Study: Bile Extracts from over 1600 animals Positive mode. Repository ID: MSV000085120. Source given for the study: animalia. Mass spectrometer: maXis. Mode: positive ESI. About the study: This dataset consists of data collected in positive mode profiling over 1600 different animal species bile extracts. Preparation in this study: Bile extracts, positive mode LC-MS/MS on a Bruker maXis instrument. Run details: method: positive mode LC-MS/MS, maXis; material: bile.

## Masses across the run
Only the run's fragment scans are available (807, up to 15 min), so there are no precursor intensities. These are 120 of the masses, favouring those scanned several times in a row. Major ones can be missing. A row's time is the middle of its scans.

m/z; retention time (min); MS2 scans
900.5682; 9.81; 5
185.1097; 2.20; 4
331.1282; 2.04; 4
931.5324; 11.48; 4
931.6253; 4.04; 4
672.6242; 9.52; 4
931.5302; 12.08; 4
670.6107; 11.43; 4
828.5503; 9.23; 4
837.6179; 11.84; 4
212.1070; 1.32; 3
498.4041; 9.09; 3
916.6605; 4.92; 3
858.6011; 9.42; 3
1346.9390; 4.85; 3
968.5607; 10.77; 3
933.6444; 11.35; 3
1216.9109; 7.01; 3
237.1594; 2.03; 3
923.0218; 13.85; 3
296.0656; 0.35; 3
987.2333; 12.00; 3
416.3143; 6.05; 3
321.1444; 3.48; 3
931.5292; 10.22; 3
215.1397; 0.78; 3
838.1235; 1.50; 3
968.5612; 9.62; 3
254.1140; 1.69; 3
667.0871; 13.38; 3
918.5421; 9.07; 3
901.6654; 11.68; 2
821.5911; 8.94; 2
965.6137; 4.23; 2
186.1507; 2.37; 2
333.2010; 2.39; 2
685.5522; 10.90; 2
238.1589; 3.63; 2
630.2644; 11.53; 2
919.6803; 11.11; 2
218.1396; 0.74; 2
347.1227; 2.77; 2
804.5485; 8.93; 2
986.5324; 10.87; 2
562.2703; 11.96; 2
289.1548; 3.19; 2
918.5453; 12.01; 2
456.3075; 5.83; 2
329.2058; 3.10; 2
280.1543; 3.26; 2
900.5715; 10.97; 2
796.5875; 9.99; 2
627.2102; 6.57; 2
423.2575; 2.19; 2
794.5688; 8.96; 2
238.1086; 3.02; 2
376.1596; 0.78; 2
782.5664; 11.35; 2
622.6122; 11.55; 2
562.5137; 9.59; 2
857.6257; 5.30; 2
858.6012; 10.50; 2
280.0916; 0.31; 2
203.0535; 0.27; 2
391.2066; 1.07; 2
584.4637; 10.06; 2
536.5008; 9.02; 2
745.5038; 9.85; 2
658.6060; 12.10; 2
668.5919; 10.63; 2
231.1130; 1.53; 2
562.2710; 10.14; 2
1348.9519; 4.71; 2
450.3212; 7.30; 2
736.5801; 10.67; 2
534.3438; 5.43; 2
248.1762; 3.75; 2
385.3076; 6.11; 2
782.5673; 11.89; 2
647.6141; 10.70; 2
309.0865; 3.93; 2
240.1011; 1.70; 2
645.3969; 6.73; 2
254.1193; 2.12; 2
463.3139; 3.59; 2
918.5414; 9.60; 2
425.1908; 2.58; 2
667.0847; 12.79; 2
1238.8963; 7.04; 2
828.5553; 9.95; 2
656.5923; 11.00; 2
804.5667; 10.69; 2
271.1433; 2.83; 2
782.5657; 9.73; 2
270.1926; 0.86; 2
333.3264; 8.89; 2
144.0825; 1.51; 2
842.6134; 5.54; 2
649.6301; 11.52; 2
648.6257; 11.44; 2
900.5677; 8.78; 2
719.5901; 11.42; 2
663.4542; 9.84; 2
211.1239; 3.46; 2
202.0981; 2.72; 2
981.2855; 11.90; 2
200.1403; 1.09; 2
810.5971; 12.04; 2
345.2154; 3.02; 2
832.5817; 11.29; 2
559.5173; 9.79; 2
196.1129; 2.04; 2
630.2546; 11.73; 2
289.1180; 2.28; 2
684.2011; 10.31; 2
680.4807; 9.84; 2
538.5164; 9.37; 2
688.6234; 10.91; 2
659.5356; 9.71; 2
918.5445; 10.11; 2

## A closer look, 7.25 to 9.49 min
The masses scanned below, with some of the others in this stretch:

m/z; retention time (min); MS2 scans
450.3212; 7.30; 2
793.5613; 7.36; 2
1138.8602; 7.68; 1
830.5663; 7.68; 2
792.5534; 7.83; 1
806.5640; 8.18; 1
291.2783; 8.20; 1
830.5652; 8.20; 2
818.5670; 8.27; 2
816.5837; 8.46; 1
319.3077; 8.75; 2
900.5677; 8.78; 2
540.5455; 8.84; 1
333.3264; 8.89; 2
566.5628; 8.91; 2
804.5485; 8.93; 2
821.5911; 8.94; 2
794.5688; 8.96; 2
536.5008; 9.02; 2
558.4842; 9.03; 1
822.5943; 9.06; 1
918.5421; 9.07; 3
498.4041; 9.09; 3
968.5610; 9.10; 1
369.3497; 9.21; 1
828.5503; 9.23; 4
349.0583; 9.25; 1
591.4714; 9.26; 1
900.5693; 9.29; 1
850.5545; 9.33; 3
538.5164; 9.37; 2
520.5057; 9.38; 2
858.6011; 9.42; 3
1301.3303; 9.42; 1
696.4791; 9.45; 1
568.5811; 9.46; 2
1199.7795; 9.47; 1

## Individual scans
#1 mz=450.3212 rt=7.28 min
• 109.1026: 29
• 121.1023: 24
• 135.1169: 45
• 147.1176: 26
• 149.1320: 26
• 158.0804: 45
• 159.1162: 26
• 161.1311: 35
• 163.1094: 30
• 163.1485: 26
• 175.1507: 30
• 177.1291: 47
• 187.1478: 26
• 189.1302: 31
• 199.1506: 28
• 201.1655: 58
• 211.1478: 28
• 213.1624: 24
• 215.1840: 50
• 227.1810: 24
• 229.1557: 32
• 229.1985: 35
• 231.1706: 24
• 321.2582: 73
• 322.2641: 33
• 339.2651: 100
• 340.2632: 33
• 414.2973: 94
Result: By mass alone: 147.1176 C11H15+, 121.1023 C9H13+, 109.1026 C8H13+.

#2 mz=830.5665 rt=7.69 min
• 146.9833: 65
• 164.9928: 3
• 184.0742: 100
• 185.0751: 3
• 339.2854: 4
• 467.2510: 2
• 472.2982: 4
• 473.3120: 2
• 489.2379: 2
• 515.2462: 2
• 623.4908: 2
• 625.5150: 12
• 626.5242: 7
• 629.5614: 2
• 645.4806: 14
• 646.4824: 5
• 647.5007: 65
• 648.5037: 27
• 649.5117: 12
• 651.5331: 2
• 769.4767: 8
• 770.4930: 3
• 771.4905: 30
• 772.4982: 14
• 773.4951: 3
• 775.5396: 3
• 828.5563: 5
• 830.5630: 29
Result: Ion formula C46H82NNaO8P+; adduct and structure open. Likely class: Glycerophospholipids.
Annotated peaks:
772.4982 C42H72NNaO8P+ loss of C4H10
626.5242 C35H74NNaO4P+
146.9833 C2H5NaO4P+

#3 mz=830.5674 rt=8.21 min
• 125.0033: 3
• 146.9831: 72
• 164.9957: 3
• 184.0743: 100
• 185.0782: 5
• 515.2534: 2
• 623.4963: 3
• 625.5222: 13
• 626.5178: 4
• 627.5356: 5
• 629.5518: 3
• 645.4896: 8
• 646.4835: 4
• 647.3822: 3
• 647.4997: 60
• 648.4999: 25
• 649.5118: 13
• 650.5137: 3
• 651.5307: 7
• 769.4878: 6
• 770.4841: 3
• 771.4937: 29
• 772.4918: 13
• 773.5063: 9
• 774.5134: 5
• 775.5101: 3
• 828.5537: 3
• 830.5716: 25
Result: Ion formula C46H82NNaO8P+; adduct and structure open. Likely class: Glycerophospholipids.
Annotated peaks:
830.5716 precursor
774.5134 C42H74NNaO8P+ loss of C4H8
773.5063 C43H75NaO8P+ loss of C3H7N
772.4918 C42H72NNaO8P+ loss of C4H10
771.4937 C43H73NaO8P+ loss of C3H9N
146.9831 C2H5NaO4P+

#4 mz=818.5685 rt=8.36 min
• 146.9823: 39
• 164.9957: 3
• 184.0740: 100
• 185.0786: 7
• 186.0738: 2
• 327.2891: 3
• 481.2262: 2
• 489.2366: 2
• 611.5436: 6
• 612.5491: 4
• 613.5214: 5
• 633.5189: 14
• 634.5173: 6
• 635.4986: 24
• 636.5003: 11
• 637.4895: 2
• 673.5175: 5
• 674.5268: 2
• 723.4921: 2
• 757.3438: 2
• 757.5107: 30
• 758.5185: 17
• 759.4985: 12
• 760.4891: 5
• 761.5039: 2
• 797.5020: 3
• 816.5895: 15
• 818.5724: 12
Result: Best ion formula, uncertain: C45H82NNaO8P+. Likely class: Glycerophospholipids. This scan alone may not settle the call.
Annotated peaks:
818.5724 precursor
760.4891 C41H72NNaO8P+ loss of C4H10
759.4985 C42H73NaO8P+ loss of C3H9N
758.5185 C42H74NNaO7P+ loss of C3H8O
146.9823 C2H5NaO4P+

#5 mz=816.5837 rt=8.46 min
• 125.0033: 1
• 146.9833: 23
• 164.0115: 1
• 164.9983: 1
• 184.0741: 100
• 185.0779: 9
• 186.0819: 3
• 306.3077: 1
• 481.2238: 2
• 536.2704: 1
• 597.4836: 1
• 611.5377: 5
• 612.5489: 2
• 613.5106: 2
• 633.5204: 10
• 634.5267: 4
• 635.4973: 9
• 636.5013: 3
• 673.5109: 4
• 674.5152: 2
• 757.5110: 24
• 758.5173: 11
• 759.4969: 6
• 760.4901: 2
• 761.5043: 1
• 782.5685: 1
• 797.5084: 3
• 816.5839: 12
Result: Best ion formula, uncertain: C46H84NNaO7P+. Likely class: Glycerophospholipids.
Annotated peaks:
146.9833 C2H5NaO4P+

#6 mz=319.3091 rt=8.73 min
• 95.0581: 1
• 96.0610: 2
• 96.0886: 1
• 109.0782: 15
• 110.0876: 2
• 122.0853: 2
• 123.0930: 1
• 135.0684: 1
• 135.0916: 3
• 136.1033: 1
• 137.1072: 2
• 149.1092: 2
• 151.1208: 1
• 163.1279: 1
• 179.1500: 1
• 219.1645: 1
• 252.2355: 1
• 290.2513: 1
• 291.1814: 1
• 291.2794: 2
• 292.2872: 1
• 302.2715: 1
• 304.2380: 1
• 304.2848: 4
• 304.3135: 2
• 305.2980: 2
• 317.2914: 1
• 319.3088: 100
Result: Neutral losses: C2H4 to 291.2794.

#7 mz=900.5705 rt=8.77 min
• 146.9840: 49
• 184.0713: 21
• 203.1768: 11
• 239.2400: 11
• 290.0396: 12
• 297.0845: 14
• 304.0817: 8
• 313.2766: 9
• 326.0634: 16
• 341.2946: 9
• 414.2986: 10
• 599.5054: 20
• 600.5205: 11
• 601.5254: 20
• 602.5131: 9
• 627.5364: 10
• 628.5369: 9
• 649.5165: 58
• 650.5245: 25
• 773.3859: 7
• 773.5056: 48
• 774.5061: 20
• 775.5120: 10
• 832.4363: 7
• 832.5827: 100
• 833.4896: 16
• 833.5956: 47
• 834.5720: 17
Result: Best ion formula, uncertain: C49H84NNaO10P+. Another ion of the same compound would help confirm this.
Annotated peaks:
313.2766 C19H37O3+
239.2400 C16H31O+
146.9840 C4H4O4P+

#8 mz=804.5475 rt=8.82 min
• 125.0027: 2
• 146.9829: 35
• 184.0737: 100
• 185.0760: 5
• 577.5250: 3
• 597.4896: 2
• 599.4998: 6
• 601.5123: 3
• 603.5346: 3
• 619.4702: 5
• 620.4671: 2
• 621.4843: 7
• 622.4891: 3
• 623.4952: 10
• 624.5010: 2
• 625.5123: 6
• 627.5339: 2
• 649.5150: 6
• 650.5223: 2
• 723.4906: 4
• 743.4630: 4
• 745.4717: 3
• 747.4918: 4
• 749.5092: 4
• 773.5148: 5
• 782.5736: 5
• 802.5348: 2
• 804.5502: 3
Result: Probably PC 38:7, C46H78NO8P, as [M+H]+.
Annotated peaks:
804.5502 precursor
773.5148 C45H74O8P+ loss of CH5N
184.0737 C5H15NO4P+

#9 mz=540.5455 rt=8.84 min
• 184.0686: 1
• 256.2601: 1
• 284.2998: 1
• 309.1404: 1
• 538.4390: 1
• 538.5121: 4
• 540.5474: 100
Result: Likely inorganic or metal-containing ion. This scan alone may not settle the call.

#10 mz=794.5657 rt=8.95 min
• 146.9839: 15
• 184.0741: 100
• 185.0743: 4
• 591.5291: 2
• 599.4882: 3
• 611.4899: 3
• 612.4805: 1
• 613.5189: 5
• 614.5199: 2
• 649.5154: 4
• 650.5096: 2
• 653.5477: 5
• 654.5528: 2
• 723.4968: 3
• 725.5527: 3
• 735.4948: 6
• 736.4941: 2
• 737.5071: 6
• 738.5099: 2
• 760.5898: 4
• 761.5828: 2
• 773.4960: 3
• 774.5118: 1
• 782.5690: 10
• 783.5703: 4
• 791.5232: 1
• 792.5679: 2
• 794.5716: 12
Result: Best ion formula, uncertain: C45H81NO8P+.
Annotated peaks:
735.4948 C42H72O8P+ loss of C3H9N
184.0741 C5H15NO4P+
146.9839 C4H4O4P+

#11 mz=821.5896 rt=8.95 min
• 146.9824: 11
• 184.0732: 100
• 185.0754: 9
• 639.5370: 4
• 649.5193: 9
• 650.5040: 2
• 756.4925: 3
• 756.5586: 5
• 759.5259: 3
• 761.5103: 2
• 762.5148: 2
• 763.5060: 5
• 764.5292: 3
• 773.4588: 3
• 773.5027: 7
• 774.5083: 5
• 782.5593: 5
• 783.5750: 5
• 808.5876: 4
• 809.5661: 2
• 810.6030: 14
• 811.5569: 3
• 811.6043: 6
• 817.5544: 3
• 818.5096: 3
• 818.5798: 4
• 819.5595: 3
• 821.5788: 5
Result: Best ion formula, uncertain: C47H83NO8P+.

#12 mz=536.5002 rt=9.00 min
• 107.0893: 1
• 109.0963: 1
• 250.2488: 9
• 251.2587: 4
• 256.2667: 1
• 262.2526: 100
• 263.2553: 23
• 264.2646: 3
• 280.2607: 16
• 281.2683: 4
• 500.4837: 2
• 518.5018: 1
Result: Tentatively the lipid Cer 34:2;O2 (C34H65NO3, [M+H]+). Another ion of the same compound would help confirm this.
Annotated peaks:
262.2526 C18H32N+

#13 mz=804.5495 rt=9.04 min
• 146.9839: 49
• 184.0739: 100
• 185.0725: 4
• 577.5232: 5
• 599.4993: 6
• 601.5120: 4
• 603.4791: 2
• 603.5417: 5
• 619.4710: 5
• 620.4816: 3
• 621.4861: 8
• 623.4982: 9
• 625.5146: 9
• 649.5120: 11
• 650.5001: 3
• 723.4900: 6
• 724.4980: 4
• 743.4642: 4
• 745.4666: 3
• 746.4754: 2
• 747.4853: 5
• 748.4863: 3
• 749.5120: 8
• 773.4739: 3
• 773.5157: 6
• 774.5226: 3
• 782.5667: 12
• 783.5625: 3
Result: Tentatively the lipid PC 38:6;O (C46H80NO9P, [M+H-H2O]+). This scan alone may not settle the call.
Annotated peaks:
773.5157 C45H74O8P+ loss of CH5N
749.5120 C43H74O8P+ loss of C3H5N
577.5232 C37H69O4+
184.0739 C5H15NO4P+
146.9839 C4H4O4P+

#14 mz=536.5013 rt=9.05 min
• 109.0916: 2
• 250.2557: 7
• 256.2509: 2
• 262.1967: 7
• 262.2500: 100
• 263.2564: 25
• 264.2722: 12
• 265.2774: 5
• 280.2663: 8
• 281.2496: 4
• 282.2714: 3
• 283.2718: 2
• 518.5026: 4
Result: Ion formula C34H66NO3+; adduct and structure open. This scan alone may not settle the call. Some main peaks are unassigned, so the spectrum may be mixed.

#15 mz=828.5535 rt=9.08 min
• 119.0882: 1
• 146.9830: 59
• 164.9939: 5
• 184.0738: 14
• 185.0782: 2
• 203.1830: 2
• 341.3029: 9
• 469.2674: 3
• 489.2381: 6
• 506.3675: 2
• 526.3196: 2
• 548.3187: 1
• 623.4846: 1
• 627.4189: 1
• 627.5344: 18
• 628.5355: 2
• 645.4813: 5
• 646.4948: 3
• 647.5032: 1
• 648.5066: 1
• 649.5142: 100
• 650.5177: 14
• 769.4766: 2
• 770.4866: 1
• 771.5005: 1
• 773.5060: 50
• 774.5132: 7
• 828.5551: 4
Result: Best ion formula, uncertain: C46H80NNaO8P+.
Annotated peaks:
828.5551 precursor
164.9939 C2H7NaO5P+
146.9830 C2H5NaO4P+

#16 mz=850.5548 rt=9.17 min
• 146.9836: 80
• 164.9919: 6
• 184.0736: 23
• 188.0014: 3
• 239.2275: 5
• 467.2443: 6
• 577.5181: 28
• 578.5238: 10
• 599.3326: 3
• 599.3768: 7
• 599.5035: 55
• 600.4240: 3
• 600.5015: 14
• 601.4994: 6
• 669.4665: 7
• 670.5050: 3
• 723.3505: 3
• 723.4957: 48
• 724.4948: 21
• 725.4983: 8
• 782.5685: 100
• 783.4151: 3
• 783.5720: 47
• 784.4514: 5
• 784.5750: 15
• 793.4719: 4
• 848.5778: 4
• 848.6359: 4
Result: Best ion formula, uncertain: C45H82NNaO10P+. Another ion of the same compound would help confirm this.
Annotated peaks:
669.4665 C39H67NaO5P+
164.9919 C2H7NaO5P+

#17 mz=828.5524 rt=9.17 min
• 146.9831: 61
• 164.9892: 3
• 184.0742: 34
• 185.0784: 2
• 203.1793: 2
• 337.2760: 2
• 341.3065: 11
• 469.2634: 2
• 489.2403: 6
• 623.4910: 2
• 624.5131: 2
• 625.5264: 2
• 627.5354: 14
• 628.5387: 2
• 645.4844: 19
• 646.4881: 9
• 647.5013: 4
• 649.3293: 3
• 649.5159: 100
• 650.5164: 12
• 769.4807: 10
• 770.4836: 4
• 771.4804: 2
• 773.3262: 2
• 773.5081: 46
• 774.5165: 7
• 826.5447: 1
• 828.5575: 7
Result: Best ion formula, uncertain: C46H80NNaO8P+.
Annotated peaks:
828.5575 precursor
773.5081 C43H75NaO8P+ loss of C3H5N
769.4807 C43H71NaO8P+ loss of C3H9N
341.3065 C21H41O3+
146.9831 C2H5NaO4P+

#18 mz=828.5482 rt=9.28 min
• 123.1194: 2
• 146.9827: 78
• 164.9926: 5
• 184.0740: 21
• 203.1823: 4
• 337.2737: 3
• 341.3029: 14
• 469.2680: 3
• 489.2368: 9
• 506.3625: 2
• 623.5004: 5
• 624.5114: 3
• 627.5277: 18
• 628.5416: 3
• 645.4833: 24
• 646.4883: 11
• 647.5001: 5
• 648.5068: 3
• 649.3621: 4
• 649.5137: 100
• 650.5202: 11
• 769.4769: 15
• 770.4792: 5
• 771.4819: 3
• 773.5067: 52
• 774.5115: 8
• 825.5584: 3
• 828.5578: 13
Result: Best ion formula, uncertain: C46H80NNaO8P+.
Annotated peaks:
828.5578 precursor
773.5067 C43H75NaO8P+ loss of C3H5N
769.4769 C43H71NaO8P+ loss of C3H9N
164.9926 C2H7NaO5P+
146.9827 C2H5NaO4P+

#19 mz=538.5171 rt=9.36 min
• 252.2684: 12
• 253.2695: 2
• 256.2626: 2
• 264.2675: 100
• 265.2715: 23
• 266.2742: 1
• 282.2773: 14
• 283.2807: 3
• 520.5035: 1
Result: Level 3: Cer 18:1;O2/16:0 | C34H67NO3 | [M+H]+. Double-bond positions are not determined.
Annotated peaks:
252.2684 C17H34N+

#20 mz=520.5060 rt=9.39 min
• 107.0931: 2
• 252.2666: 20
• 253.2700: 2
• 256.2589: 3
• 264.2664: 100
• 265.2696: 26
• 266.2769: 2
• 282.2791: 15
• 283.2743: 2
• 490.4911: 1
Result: Ion formula C34H66NO2+; adduct and structure open. This scan alone may not settle the call.

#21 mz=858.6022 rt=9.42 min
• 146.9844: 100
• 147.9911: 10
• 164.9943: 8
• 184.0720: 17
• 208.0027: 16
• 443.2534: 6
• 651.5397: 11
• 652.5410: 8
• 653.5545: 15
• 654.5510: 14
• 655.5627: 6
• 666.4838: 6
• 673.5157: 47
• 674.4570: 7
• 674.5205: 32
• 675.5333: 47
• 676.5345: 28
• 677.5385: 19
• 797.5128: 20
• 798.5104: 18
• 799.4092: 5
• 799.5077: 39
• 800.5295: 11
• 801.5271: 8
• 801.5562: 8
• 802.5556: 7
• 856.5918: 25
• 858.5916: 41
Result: Tentatively the lipid PC 40:5 (C48H86NO8P, [M+Na]+). This scan alone may not settle the call.
Annotated peaks:
800.5295 C44H76NNaO8P+ loss of C4H10
146.9844 C4H4O4P+

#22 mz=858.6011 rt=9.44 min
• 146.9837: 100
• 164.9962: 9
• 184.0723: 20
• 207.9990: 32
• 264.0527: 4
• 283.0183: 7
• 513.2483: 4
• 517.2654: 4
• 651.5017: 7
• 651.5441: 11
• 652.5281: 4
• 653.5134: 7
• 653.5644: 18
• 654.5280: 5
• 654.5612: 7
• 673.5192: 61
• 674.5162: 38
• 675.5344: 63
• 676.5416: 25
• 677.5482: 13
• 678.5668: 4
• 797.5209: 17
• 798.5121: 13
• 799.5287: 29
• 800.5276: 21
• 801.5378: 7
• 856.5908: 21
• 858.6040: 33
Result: Tentatively the lipid PC 40:5 (C48H86NO8P, [M+Na]+). This scan alone may not settle the call.
Annotated peaks:
858.6040 precursor
801.5378 C45H79NaO8P+ loss of C3H7N
800.5276 C44H76NNaO8P+ loss of C4H10
799.5287 C45H77NaO8P+ loss of C3H9N
207.9990 C3H8NNaO6P+

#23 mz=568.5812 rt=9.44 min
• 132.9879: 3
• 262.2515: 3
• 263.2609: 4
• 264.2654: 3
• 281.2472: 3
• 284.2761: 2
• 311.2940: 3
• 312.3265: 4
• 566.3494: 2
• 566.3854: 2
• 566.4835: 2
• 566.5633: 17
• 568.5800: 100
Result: Likely inorganic or metal-containing ion. This scan alone may not settle the call.

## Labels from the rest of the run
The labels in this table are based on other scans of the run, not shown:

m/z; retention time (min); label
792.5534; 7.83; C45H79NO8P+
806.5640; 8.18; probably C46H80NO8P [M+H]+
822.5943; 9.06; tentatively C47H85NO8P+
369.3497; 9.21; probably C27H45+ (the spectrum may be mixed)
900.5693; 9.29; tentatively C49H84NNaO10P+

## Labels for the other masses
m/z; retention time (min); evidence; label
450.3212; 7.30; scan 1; unlabelled
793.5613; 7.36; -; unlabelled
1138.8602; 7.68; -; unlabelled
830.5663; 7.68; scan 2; C46H82NNaO8P+
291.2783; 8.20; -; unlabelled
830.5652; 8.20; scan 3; C46H82NNaO8P+
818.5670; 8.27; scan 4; tentatively C45H82NNaO8P+
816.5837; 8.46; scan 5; tentatively C46H84NNaO7P+
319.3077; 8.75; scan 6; unlabelled
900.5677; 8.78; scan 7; tentatively C49H84NNaO10P+
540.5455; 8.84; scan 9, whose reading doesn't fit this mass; unlabelled
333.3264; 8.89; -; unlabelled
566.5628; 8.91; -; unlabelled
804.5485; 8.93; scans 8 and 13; likely PC 38:7, C46H78NO8P [M+H]+
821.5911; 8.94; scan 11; perhaps an isotope peak of C47H83NO8P+
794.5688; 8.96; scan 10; tentatively C45H81NO8P+
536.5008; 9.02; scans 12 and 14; tentatively Cer 34:2;O2, C34H65NO3 [M+H]+
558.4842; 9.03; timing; probably [M+Na]+ of the molecule that gives 536.5008 (tentatively Cer 34:2;O2)
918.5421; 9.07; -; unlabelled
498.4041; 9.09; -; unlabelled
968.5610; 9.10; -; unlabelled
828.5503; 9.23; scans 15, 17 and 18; tentatively C46H80NNaO8P+
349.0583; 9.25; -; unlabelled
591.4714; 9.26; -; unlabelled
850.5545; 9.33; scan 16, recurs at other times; tentatively C45H82NNaO10P+ (perhaps background, or a peak's tail)
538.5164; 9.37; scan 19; Cer 18:1;O2/16:0, C34H67NO3 [M+H]+
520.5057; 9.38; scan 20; probably C34H66NO2+
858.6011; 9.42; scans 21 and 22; tentatively PC 40:5, C48H86NO8P [M+Na]+
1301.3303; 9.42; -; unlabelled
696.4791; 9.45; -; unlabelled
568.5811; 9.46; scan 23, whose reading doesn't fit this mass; unlabelled
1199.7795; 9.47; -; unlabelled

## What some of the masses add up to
- At 9.02 min, 2 masses probably come from one molecule, tentatively Cer 34:2;O2 (C34H65NO3): 536.5008 [M+H]+ and 558.4842 [M+Na]+.